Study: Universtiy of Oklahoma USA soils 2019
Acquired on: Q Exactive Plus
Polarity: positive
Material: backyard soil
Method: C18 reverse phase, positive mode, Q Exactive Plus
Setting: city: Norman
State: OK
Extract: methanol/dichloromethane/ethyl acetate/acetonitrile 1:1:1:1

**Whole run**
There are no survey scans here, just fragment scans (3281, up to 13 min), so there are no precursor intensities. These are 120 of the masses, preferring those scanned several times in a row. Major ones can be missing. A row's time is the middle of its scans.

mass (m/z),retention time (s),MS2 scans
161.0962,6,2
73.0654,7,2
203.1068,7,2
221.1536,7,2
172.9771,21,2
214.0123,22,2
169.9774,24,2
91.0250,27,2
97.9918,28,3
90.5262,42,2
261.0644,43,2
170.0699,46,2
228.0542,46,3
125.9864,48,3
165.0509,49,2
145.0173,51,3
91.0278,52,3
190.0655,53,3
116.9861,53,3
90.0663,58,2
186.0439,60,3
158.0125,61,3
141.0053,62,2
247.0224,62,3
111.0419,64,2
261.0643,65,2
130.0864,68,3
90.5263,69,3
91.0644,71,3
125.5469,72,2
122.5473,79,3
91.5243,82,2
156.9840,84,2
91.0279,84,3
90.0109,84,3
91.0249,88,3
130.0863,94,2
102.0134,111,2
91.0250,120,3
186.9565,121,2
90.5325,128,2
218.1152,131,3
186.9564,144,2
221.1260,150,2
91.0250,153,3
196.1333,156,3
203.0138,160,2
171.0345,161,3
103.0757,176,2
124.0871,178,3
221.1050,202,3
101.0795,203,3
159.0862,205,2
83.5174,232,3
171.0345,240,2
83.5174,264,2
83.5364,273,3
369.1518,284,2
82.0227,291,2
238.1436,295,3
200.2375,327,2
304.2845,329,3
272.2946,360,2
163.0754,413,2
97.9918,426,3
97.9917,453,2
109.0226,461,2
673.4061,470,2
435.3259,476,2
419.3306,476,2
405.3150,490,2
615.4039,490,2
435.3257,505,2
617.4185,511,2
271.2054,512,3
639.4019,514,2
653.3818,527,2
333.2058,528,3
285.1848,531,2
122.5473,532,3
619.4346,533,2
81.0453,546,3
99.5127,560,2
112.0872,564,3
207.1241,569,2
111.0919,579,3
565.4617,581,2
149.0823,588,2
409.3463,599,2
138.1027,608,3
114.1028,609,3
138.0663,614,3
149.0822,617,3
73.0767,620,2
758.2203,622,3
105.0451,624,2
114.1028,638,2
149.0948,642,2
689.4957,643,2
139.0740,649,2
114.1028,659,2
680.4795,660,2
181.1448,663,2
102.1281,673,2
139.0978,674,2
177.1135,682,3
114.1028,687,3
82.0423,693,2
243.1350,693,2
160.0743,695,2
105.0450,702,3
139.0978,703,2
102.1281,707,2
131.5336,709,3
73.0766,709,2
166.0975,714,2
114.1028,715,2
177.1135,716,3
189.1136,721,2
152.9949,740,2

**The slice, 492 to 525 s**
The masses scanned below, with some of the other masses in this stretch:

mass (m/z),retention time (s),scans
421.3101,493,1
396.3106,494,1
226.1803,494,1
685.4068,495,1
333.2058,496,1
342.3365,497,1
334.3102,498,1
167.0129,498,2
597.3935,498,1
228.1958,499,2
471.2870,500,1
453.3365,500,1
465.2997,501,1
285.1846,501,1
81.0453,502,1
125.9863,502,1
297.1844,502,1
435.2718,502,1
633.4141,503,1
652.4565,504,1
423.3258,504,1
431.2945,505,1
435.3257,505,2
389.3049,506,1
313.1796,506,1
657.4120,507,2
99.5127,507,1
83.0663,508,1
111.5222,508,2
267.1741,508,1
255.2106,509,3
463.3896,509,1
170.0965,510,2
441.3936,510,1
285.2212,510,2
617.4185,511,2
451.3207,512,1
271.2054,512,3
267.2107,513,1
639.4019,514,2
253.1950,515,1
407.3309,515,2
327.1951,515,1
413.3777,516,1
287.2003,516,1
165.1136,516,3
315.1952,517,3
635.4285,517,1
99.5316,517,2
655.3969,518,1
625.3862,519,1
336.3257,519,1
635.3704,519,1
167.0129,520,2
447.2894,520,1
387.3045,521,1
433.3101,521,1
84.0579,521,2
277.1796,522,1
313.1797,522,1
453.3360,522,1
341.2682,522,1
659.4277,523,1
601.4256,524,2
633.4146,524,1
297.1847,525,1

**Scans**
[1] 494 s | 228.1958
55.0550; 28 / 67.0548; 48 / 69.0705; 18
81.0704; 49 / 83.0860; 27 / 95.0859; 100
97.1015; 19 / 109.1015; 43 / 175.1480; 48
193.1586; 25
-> Composition C13H26NO2+; not identified further. (p = 1.00).
Annotated peaks:
  m/z 193.1586 C13H21O+ loss of H2O + NH3
  m/z 175.1480 C13H19+ loss of 2 H2O + NH3
  m/z 109.1015 C8H13+
  m/z 97.1015 C7H13+
  m/z 95.0859 C7H11+
  m/z 83.0860 C6H11+
  m/z 81.0704 C6H9+
  m/z 69.0705 C5H9+
  m/z 67.0548 C5H7+
  m/z 55.0550 C4H7+

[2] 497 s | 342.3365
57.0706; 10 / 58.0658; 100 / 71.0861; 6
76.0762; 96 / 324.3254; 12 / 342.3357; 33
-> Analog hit: Lauric isopropanolamide | CCCCCCCCCCCC(=O)NCC(C)O | [M+H]+ | delta +84.0939 | +C6H12. Ion C21H44NO2+, neutral C21H43NO2. Most simply C6H12 more (longer chain), position undetermined.
Annotated peaks:
  m/z 342.3357 C21H44NO2+ precursor
  m/z 324.3254 C21H42NO+ loss of H2O
  m/z 76.0762 C3H10NO+
  m/z 71.0861 C5H11+
  m/z 58.0658 C3H8N+
  m/z 57.0706 C4H9+

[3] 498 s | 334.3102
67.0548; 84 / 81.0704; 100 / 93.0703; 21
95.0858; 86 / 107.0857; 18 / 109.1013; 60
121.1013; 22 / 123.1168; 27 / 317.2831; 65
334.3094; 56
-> Composition C22H40NO+; not identified further. (p = 1.00).
Annotated peaks:
  m/z 334.3094 C22H40NO+ precursor
  m/z 317.2831 C22H37O+ loss of NH3
  m/z 123.1168 C9H15+
  m/z 121.1013 C9H13+
  m/z 109.1013 C8H13+
  m/z 107.0857 C8H11+
  m/z 95.0858 C7H11+
  m/z 93.0703 C7H9+
  m/z 81.0704 C6H9+
  m/z 67.0548 C5H7+

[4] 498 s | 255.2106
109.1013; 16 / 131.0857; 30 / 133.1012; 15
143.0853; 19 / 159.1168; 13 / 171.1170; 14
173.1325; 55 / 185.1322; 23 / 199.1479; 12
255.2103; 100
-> Composition C19H27+; not identified further. (p = 1.00).
Annotated peaks:
  m/z 255.2103 C19H27+ precursor
  m/z 199.1479 C15H19+ loss of C4H8
  m/z 185.1322 C14H17+ loss of C5H10
  m/z 173.1325 C13H17+ loss of C6H10
  m/z 171.1170 C13H15+ loss of C6H12
  m/z 159.1168 C12H15+ loss of C7H12
  m/z 143.0853 C11H11+
  m/z 133.1012 C10H13+
  m/z 131.0857 C10H11+
  m/z 109.1013 C8H13+

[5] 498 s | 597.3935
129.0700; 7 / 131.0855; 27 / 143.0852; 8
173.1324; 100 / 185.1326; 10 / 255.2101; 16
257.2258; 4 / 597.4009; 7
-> Tentative composition C40H53O4+. (p = 0.90).
Annotated peaks:
  m/z 597.4009 C40H53O4+ precursor
  m/z 257.2258 C19H29+
  m/z 255.2101 C19H27+
  m/z 185.1326 C14H17+
  m/z 173.1324 C13H17+
  m/z 143.0852 C11H11+
  m/z 131.0855 C10H11+
  m/z 129.0700 C10H9+

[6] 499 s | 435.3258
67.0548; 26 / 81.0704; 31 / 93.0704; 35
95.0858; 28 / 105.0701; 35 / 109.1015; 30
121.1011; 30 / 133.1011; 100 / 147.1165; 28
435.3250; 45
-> Composition C30H43O2+; not identified further. (p = 1.00).
Annotated peaks:
  m/z 435.3250 C30H43O2+ precursor
  m/z 147.1165 C11H15+
  m/z 133.1011 C10H13+
  m/z 121.1011 C9H13+
  m/z 109.1015 C8H13+
  m/z 105.0701 C8H9+
  m/z 95.0858 C7H11+
  m/z 93.0704 C7H9+
  m/z 81.0704 C6H9+
  m/z 67.0548 C5H7+

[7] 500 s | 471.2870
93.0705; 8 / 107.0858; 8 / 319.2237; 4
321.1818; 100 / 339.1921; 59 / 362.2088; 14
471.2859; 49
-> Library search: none. No confident formula. Fragments with one fitting formula: 107.0858 C8H11+, 93.0705 C7H9+.

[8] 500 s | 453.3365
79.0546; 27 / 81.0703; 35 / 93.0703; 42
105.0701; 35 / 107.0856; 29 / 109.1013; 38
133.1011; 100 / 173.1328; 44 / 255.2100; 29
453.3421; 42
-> Composition C30H45O3+; not identified further. (p = 1.00).
Annotated peaks:
  m/z 453.3421 C30H45O3+ precursor
  m/z 255.2100 C19H27+
  m/z 173.1328 C13H17+
  m/z 133.1011 C10H13+
  m/z 109.1013 C8H13+
  m/z 107.0856 C8H11+
  m/z 105.0701 C8H9+
  m/z 93.0703 C7H9+
  m/z 81.0703 C6H9+
  m/z 79.0546 C6H7+

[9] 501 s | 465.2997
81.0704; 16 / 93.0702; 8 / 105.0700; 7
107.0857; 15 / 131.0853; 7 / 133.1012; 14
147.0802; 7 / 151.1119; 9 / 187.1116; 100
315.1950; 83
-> Tentative composition C30H41O4+. (p = 0.59).
Annotated peaks:
  m/z 315.1950 C20H27O3+
  m/z 187.1116 C13H15O+
  m/z 151.1119 C10H15O+
  m/z 147.0802 C10H11O+
  m/z 133.1012 C10H13+
  m/z 131.0853 C10H11+
  m/z 107.0857 C8H11+
  m/z 105.0700 C8H9+
  m/z 93.0702 C7H9+
  m/z 81.0704 C6H9+

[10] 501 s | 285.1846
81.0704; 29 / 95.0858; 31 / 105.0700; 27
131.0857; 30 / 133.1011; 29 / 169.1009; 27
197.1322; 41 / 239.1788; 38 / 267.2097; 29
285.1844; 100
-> Composition C19H25O2+; not identified further. (p = 0.99).
Annotated peaks:
  m/z 285.1844 C19H25O2+ precursor
  m/z 239.1788 C18H23+ loss of CH2O2
  m/z 197.1322 C15H17+ loss of C4H8O2
  m/z 169.1009 C13H13+
  m/z 133.1011 C10H13+
  m/z 131.0857 C10H11+
  m/z 105.0700 C8H9+
  m/z 95.0858 C7H11+
  m/z 81.0704 C6H9+

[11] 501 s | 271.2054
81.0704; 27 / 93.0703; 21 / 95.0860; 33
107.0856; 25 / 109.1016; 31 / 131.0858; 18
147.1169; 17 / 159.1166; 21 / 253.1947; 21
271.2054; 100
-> Composition C19H27O+; not identified further. (p = 1.00).
Annotated peaks:
  m/z 271.2054 C19H27O+ precursor
  m/z 253.1947 C19H25+ loss of H2O
  m/z 159.1166 C12H15+
  m/z 147.1169 C11H15+
  m/z 131.0858 C10H11+
  m/z 109.1016 C8H13+
  m/z 107.0856 C8H11+
  m/z 95.0860 C7H11+
  m/z 93.0703 C7H9+
  m/z 81.0704 C6H9+

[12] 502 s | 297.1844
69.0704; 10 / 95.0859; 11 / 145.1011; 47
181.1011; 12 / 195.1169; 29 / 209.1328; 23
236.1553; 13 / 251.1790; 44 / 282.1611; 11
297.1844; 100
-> Composition C20H25O2+; not identified further. (p = 1.00).
Annotated peaks:
  m/z 297.1844 C20H25O2+ precursor
  m/z 282.1611 C19H22O2+•
  m/z 251.1790 C19H23+ loss of CH2O2
  m/z 236.1553 C18H20+•
  m/z 209.1328 C16H17+ loss of C4H8O2
  m/z 195.1169 C15H15+
  m/z 181.1011 C14H13+
  m/z 145.1011 C11H13+
  m/z 95.0859 C7H11+
  m/z 69.0704 C5H9+

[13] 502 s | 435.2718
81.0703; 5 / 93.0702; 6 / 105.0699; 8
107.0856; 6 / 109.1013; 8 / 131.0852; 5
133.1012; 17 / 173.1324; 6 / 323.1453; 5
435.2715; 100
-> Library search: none. No confident formula. Fragments with one fitting formula: 173.1324 C13H17+, 133.1012 C10H13+, 131.0852 C10H11+, 109.1013 C8H13+, 107.0856 C8H11+, 105.0699 C8H9+, 93.0702 C7H9+, 81.0703 C6H9+.

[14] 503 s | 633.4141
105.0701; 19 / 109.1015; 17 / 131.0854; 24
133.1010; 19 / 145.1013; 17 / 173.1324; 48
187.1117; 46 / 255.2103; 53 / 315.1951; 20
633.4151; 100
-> C40H57O6+; most likely C40H56O6 as [M+H]+. No structure assigned. (p = 0.83).
Annotated peaks:
  m/z 633.4151 C40H57O6+ precursor
  m/z 315.1951 C20H27O3+
  m/z 255.2103 C19H27+
  m/z 187.1117 C13H15O+
  m/z 173.1324 C13H17+
  m/z 145.1013 C11H13+
  m/z 133.1010 C10H13+
  m/z 131.0854 C10H11+
  m/z 109.1015 C8H13+
  m/z 105.0701 C8H9+

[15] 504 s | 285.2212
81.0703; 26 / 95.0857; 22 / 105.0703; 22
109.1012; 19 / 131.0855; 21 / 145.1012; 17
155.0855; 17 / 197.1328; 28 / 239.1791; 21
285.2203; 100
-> Composition C20H29O+; not identified further. (p = 1.00).
Annotated peaks:
  m/z 285.2203 C20H29O+ precursor
  m/z 239.1791 C18H23+ loss of C2H6O
  m/z 197.1328 C15H17+ loss of C5H12O
  m/z 155.0855 C12H11+
  m/z 145.1012 C11H13+
  m/z 131.0855 C10H11+
  m/z 109.1012 C8H13+
  m/z 105.0703 C8H9+
  m/z 95.0857 C7H11+
  m/z 81.0703 C6H9+

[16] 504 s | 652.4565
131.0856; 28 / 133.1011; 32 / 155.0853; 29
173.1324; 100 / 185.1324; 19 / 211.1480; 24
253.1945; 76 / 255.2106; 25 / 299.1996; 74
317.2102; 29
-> C40H62NO6+; most likely C40H58O6 as [M+NH4]+. No structure assigned. (p = 0.91).
Annotated peaks:
  m/z 317.2102 C20H29O3+
  m/z 299.1996 C20H27O2+
  m/z 255.2106 C19H27+
  m/z 253.1945 C19H25+
  m/z 211.1480 C16H19+
  m/z 185.1324 C14H17+
  m/z 173.1324 C13H17+
  m/z 155.0853 C12H11+
  m/z 133.1011 C10H13+
  m/z 131.0856 C10H11+

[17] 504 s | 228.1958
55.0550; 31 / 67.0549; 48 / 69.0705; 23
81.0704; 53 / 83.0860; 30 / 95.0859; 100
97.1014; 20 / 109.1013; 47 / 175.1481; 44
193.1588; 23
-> Composition C13H26NO2+; not identified further. (p = 1.00).
Annotated peaks:
  m/z 193.1588 C13H21O+ loss of H2O + NH3
  m/z 175.1481 C13H19+ loss of 2 H2O + NH3
  m/z 109.1013 C8H13+
  m/z 97.1014 C7H13+
  m/z 95.0859 C7H11+
  m/z 83.0860 C6H11+
  m/z 81.0704 C6H9+
  m/z 69.0705 C5H9+
  m/z 67.0549 C5H7+
  m/z 55.0550 C4H7+

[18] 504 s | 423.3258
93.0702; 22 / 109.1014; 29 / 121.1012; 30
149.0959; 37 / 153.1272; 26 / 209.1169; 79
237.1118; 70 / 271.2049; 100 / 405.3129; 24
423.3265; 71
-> Tentative composition C29H43O2+. (p = 0.83).
Annotated peaks:
  m/z 423.3265 C29H43O2+ precursor
  m/z 271.2049 C19H27O+
  m/z 153.1272 C10H17O+
  m/z 149.0959 C10H13O+
  m/z 121.1012 C9H13+
  m/z 109.1014 C8H13+
  m/z 93.0702 C7H9+

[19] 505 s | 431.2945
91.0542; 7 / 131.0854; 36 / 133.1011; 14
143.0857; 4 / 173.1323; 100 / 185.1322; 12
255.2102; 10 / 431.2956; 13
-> Tentative composition C30H39O2+. Another ion of the same compound would help confirm this. (p = 0.62).
Annotated peaks:
  m/z 431.2956 C30H39O2+ precursor
  m/z 255.2102 C19H27+
  m/z 185.1322 C14H17+
  m/z 173.1323 C13H17+
  m/z 143.0857 C11H11+
  m/z 133.1011 C10H13+
  m/z 131.0854 C10H11+
  m/z 91.0542 C7H7+

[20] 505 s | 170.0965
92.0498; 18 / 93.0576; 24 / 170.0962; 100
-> Composition C12H12N+; not identified further. (p = 1.00).
Annotated peaks:
  m/z 170.0962 C12H12N+ precursor
  m/z 93.0576 C6H7N+•
  m/z 92.0498 C6H6N+ loss of C6H6

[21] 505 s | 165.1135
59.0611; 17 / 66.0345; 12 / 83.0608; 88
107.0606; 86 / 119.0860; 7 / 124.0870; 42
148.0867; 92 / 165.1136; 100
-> Composition C8H13N4+; not identified further. (p = 1.00).
Annotated peaks:
  m/z 165.1136 C8H13N4+ precursor
  m/z 148.0867 C8H10N3+ loss of NH3
  m/z 124.0870 C6H10N3+ loss of C2H3N
  m/z 107.0606 C6H7N2+ loss of C2H6N2
  m/z 83.0608 C4H7N2+ loss of C4H6N2
  m/z 66.0345 C4H4N+ loss of C4H9N3
  m/z 59.0611 C2H7N2+

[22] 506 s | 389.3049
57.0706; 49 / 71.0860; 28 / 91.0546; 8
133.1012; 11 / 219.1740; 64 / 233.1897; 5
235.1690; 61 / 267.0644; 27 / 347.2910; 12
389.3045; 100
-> Composition C25H41O3+; not identified further. (p = 0.98).
Annotated peaks:
  m/z 389.3045 C25H41O3+ precursor
  m/z 235.1690 C15H23O2+
  m/z 233.1897 C16H25O+
  m/z 219.1740 C15H23O+
  m/z 133.1012 C10H13+
  m/z 91.0546 C7H7+
  m/z 71.0860 C5H11+
  m/z 57.0706 C4H9+

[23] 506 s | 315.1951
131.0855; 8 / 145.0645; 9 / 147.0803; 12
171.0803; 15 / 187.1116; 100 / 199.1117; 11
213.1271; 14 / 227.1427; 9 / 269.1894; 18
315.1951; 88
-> Neutral formula C20H26O3 ([M+H]+); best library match 1,4a-dimethyl-9-oxo-7-propan-2-yl-3,4,10,10a-tetrahydro-2H-phenanthrene-1-carboxylic acid, SMILES CC(C)c1ccc2c(c1)C(=O)CC1C(C)(C(=O)O)CCCC21C.
Annotated peaks:
  m/z 315.1951 C20H27O3+ precursor
  m/z 269.1894 C19H25O+ loss of CH2O2
  m/z 227.1427 C16H19O+ loss of C4H8O2
  m/z 213.1271 C15H17O+
  m/z 199.1117 C14H15O+
  m/z 187.1116 C13H15O+
  m/z 171.0803 C12H11O+
  m/z 147.0803 C10H11O+
  m/z 145.0645 C10H9O+
  m/z 131.0855 C10H11+

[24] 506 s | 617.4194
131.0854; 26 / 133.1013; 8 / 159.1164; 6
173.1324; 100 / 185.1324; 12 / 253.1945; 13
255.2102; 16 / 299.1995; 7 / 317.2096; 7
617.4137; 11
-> Tentative composition C40H57O5+. (p = 0.50).
Annotated peaks:
  m/z 617.4137 C40H57O5+ precursor
  m/z 255.2102 C19H27+
  m/z 253.1945 C19H25+
  m/z 185.1324 C14H17+
  m/z 173.1324 C13H17+
  m/z 159.1164 C12H15+
  m/z 133.1013 C10H13+
  m/z 131.0854 C10H11+

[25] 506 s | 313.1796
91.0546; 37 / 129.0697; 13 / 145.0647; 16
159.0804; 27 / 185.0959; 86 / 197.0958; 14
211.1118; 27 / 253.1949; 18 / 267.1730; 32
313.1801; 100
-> Composition C20H25O3+; not identified further. (p = 1.00).
Annotated peaks:
  m/z 313.1801 C20H25O3+ precursor
  m/z 211.1118 C15H15O+
  m/z 197.0958 C14H13O+
  m/z 185.0959 C13H13O+
  m/z 159.0804 C11H11O+
  m/z 145.0647 C10H9O+
  m/z 129.0697 C10H9+
  m/z 91.0546 C7H7+

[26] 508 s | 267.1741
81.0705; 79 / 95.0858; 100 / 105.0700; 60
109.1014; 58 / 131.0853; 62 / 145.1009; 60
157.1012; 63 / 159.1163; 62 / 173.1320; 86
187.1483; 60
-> Tentative composition C19H23O+. (p = 0.76).
Annotated peaks:
  m/z 187.1483 C14H19+ loss of C5H4O
  m/z 173.1320 C13H17+ loss of C6H6O
  m/z 159.1163 C12H15+
  m/z 157.1012 C12H13+
  m/z 145.1009 C11H13+
  m/z 131.0853 C10H11+
  m/z 109.1014 C8H13+
  m/z 105.0700 C8H9+
  m/z 95.0858 C7H11+
  m/z 81.0705 C6H9+

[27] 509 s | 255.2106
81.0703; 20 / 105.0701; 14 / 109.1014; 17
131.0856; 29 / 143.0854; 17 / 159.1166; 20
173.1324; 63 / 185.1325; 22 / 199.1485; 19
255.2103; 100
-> Composition C19H27+; not identified further. (p = 1.00).
Annotated peaks:
  m/z 255.2103 C19H27+ precursor
  m/z 199.1485 C15H19+ loss of C4H8
  m/z 185.1325 C14H17+ loss of C5H10
  m/z 173.1324 C13H17+ loss of C6H10
  m/z 159.1166 C12H15+ loss of C7H12
  m/z 143.0854 C11H11+
  m/z 131.0856 C10H11+
  m/z 109.1014 C8H13+
  m/z 105.0701 C8H9+
  m/z 81.0703 C6H9+

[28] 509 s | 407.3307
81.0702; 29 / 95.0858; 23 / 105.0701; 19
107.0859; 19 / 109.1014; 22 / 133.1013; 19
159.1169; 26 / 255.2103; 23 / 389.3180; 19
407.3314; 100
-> Composition C29H43O+; not identified further. (p = 0.99).
Annotated peaks:
  m/z 407.3314 C29H43O+ precursor
  m/z 255.2103 C19H27+
  m/z 159.1169 C12H15+
  m/z 133.1013 C10H13+
  m/z 109.1014 C8H13+
  m/z 107.0859 C8H11+
  m/z 105.0701 C8H9+
  m/z 95.0858 C7H11+
  m/z 81.0702 C6H9+

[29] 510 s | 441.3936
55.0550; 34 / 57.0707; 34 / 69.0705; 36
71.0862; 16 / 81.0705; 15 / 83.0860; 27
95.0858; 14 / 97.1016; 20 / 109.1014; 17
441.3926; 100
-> A weak lead: MG 24:1, C27H52O4, [M+H]+. (p = 0.59).
Annotated peaks:
  m/z 441.3926 C27H53O4+ precursor
  m/z 109.1014 C8H13+
  m/z 97.1016 C7H13+
  m/z 95.0858 C7H11+
  m/z 83.0860 C6H11+
  m/z 81.0705 C6H9+
  m/z 71.0862 C5H11+
  m/z 69.0705 C5H9+
  m/z 57.0707 C4H9+
  m/z 55.0550 C4H7+

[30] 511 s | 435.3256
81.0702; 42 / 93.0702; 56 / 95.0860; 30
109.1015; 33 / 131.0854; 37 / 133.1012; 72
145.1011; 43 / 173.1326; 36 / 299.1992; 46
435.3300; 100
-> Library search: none. No confident formula. Fragments with one fitting formula: 173.1326 C13H17+, 145.1011 C11H13+, 133.1012 C10H13+, 131.0854 C10H11+, 109.1015 C8H13+, 95.0860 C7H11+, 93.0702 C7H9+, 81.0702 C6H9+.

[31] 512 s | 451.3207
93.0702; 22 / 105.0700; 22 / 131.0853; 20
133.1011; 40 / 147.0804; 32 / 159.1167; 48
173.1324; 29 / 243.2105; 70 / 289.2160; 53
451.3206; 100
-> Composition C30H43O3+; not identified further. (p = 0.94).
Annotated peaks:
  m/z 451.3206 C30H43O3+ precursor
  m/z 289.2160 C19H29O2+
  m/z 243.2105 C18H27+
  m/z 173.1324 C13H17+
  m/z 159.1167 C12H15+
  m/z 147.0804 C10H11O+
  m/z 133.1011 C10H13+
  m/z 131.0853 C10H11+
  m/z 105.0700 C8H9+
  m/z 93.0702 C7H9+

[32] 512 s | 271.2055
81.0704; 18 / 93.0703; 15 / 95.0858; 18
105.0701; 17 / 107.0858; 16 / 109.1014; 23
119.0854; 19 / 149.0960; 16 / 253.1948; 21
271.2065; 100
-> Composition C19H27O+; not identified further. (p = 1.00).
Annotated peaks:
  m/z 271.2065 C19H27O+ precursor
  m/z 253.1948 C19H25+ loss of H2O
  m/z 149.0960 C10H13O+
  m/z 119.0854 C9H11+
  m/z 109.1014 C8H13+
  m/z 107.0858 C8H11+
  m/z 105.0701 C8H9+
  m/z 95.0858 C7H11+
  m/z 93.0703 C7H9+
  m/z 81.0704 C6H9+

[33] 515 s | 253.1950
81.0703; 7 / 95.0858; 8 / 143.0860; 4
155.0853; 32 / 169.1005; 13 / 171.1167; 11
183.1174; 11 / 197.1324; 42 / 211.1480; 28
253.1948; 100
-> Composition C19H25+; not identified further. (p = 1.00).
Annotated peaks:
  m/z 253.1948 C19H25+ precursor
  m/z 211.1480 C16H19+ loss of C3H6
  m/z 197.1324 C15H17+ loss of C4H8
  m/z 183.1174 C14H15+ loss of C5H10
  m/z 171.1167 C13H15+ loss of C6H10
  m/z 169.1005 C13H13+ loss of C6H12
  m/z 155.0853 C12H11+ loss of C7H14
  m/z 143.0860 C11H11+
  m/z 95.0858 C7H11+
  m/z 81.0703 C6H9+

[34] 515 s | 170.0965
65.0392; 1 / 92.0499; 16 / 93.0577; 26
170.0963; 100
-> Composition C12H12N+; not identified further. (p = 1.00).
Annotated peaks:
  m/z 170.0963 C12H12N+ precursor
  m/z 93.0577 C6H7N+•
  m/z 92.0499 C6H6N+ loss of C6H6
  m/z 65.0392 C5H5+

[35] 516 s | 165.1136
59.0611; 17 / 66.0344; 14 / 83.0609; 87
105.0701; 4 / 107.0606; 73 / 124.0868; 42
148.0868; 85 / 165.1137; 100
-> Composition C8H13N4+; not identified further. (p = 1.00).
Annotated peaks:
  m/z 165.1137 C8H13N4+ precursor
  m/z 148.0868 C8H10N3+ loss of NH3
  m/z 124.0868 C6H10N3+ loss of C2H3N
  m/z 107.0606 C6H7N2+ loss of C2H6N2
  m/z 83.0609 C4H7N2+ loss of C4H6N2
  m/z 66.0344 C4H4N+ loss of C4H9N3
  m/z 59.0611 C2H7N2+

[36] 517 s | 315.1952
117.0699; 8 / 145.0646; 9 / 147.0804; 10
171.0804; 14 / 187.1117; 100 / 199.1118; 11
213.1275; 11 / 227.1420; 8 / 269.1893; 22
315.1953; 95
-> Formula C20H26O3, ion [M+H]+. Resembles 1,4a-dimethyl-9-oxo-7-propan-2-yl-3,4,10,10a-tetrahydro-2H-phenanthrene-1-carboxylic acid (CC(C)c1ccc2c(c1)C(=O)CC1C(C)(C(=O)O)CCCC21C) but not peak for peak; possibly an isomer.
Annotated peaks:
  m/z 315.1953 C20H27O3+ precursor
  m/z 269.1893 C19H25O+ loss of CH2O2
  m/z 213.1275 C15H17O+
  m/z 199.1118 C14H15O+
  m/z 187.1117 C13H15O+
  m/z 171.0804 C12H11O+
  m/z 147.0804 C10H11O+
  m/z 145.0646 C10H9O+
  m/z 117.0699 C9H9+

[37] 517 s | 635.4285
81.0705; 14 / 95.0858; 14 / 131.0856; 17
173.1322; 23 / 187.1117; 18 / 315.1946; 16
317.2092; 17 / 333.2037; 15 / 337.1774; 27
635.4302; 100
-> Tentative composition C38H60NaO6+. (p = 0.53).
Annotated peaks:
  m/z 635.4302 C38H60NaO6+ precursor
  m/z 337.1774 C20H26NaO3+
  m/z 333.2037 C18H30NaO4+
  m/z 317.2092 C18H30NaO3+
  m/z 187.1117 C13H15O+
  m/z 173.1322 C13H17+
  m/z 131.0856 C10H11+
  m/z 95.0858 C7H11+
  m/z 81.0705 C6H9+
Chance of each structure for C38H60O6 [M+Na]+:
  CC=C(C)C(=O)OC1C(OC(C)=O)C(C)(C)CC2C3=CCC4C5(C)CCC(C)C(C)(C)C5CCC4(C)C3(C)CC(O)C21CO (14%)
  other (86%)

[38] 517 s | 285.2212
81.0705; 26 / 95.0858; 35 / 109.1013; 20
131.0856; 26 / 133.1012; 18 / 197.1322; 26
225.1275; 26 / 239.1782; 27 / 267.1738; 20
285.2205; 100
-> Composition C20H29O+; not identified further. (p = 1.00).
Annotated peaks:
  m/z 285.2205 C20H29O+ precursor
  m/z 197.1322 C15H17+ loss of C5H12O
  m/z 133.1012 C10H13+
  m/z 131.0856 C10H11+
  m/z 109.1013 C8H13+
  m/z 95.0858 C7H11+
  m/z 81.0705 C6H9+

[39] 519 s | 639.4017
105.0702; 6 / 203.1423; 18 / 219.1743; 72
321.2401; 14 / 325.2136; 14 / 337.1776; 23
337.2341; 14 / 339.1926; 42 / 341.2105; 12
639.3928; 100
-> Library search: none. No confident formula. Fragments with one fitting formula: 105.0702 C8H9+.

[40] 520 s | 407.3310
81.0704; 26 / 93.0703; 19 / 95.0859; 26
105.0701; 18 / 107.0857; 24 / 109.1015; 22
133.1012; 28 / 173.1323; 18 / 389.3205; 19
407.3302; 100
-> Composition C29H43O+; not identified further. (p = 0.99).
Annotated peaks:
  m/z 407.3302 C29H43O+ precursor
  m/z 389.3205 C29H41+ loss of H2O
  m/z 173.1323 C13H17+
  m/z 133.1012 C10H13+
  m/z 109.1015 C8H13+
  m/z 107.0857 C8H11+
  m/z 105.0701 C8H9+
  m/z 95.0859 C7H11+
  m/z 93.0703 C7H9+
  m/z 81.0704 C6H9+

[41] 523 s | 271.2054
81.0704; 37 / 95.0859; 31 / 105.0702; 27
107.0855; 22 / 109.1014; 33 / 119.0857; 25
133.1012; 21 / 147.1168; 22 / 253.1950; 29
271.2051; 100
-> Composition C19H27O+; not identified further. (p = 1.00). Likely class: Steroids and steroid derivatives.
Annotated peaks:
  m/z 271.2051 C19H27O+ precursor
  m/z 253.1950 C19H25+ loss of H2O
  m/z 147.1168 C11H15+
  m/z 133.1012 C10H13+
  m/z 119.0857 C9H11+
  m/z 109.1014 C8H13+
  m/z 107.0855 C8H11+
  m/z 105.0702 C8H9+
  m/z 95.0859 C7H11+
  m/z 81.0704 C6H9+

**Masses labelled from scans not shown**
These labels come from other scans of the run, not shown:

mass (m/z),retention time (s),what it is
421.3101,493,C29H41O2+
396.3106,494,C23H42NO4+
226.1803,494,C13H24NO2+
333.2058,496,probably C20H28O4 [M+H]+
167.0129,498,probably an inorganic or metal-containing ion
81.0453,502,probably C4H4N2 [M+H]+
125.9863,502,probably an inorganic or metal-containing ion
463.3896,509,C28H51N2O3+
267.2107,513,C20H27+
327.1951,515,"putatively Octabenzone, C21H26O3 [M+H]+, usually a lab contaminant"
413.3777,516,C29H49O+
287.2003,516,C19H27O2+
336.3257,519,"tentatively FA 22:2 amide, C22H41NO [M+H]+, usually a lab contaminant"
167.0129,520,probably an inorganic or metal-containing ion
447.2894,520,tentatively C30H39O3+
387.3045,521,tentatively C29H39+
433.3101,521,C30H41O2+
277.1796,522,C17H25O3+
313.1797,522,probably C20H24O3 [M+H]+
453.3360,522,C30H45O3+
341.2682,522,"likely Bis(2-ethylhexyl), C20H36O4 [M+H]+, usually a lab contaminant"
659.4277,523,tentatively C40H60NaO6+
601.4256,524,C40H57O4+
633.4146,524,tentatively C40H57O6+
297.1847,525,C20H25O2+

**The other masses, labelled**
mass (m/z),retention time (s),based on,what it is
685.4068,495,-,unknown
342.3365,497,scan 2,probably C21H43NO2 [M+H]+
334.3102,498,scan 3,C22H40NO+
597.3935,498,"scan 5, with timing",probably [M+H-2H2O]+ of the molecule that gives 633.4141 (C40H56O6)
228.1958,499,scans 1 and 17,C13H26NO2+
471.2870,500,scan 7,unknown
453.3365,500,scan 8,C30H45O3+
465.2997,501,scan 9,tentatively C30H41O4+
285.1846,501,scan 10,C19H25O2+
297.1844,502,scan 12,C20H25O2+
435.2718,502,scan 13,unknown
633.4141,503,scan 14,probably C40H56O6 [M+H]+
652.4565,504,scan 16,probably C40H58O6 [M+NH4]+
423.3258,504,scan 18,tentatively C29H43O2+
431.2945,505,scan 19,tentatively C30H39O2+
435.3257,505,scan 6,C30H43O2+
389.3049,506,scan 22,C25H41O3+
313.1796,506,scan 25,C20H25O3+
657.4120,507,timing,probably [M+Na]+ of the molecule that gives 652.4565 (C40H58O6)
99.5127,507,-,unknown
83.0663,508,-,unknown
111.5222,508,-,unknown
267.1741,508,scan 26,tentatively C19H23O+
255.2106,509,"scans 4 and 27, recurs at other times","C19H27+ (perhaps background, or a peak's tail)"
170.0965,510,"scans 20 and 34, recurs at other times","C12H12N+ (perhaps background, or a peak's tail)"
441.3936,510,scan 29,"tentatively MG 24:1, C27H52O4 [M+H]+"
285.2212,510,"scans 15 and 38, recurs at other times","C20H29O+ (perhaps background, or a peak's tail)"
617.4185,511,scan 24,tentatively C40H57O5+
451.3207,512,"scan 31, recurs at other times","C30H43O3+ (perhaps background, or a peak's tail)"
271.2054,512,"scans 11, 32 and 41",C19H27O+
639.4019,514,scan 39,unknown
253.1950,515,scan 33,C19H25+
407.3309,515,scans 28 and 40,C29H43O+
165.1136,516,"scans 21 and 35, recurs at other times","C8H13N4+ (perhaps background, or a peak's tail)"
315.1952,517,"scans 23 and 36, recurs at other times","putatively 1,4a-dimethyl-9-oxo-7-propan-2-yl-3,4,10,10a-tetrahydro-2H-phenanthrene-1-carboxylic acid, C20H26O3 [M+H]+ (perhaps background, or a peak's tail)"
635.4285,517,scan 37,tentatively C38H60NaO6+
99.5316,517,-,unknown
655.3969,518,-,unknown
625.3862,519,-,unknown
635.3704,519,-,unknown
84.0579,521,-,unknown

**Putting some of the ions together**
- At 503 s, 2 masses probably come from one molecule, C40H56O6: 633.4141 [M+H]+ and 597.3935 [M+H-2H2O]+.
- At 504 s, 2 masses probably come from one molecule, C40H58O6: 652.4565 [M+NH4]+ and 657.4120 [M+Na]+.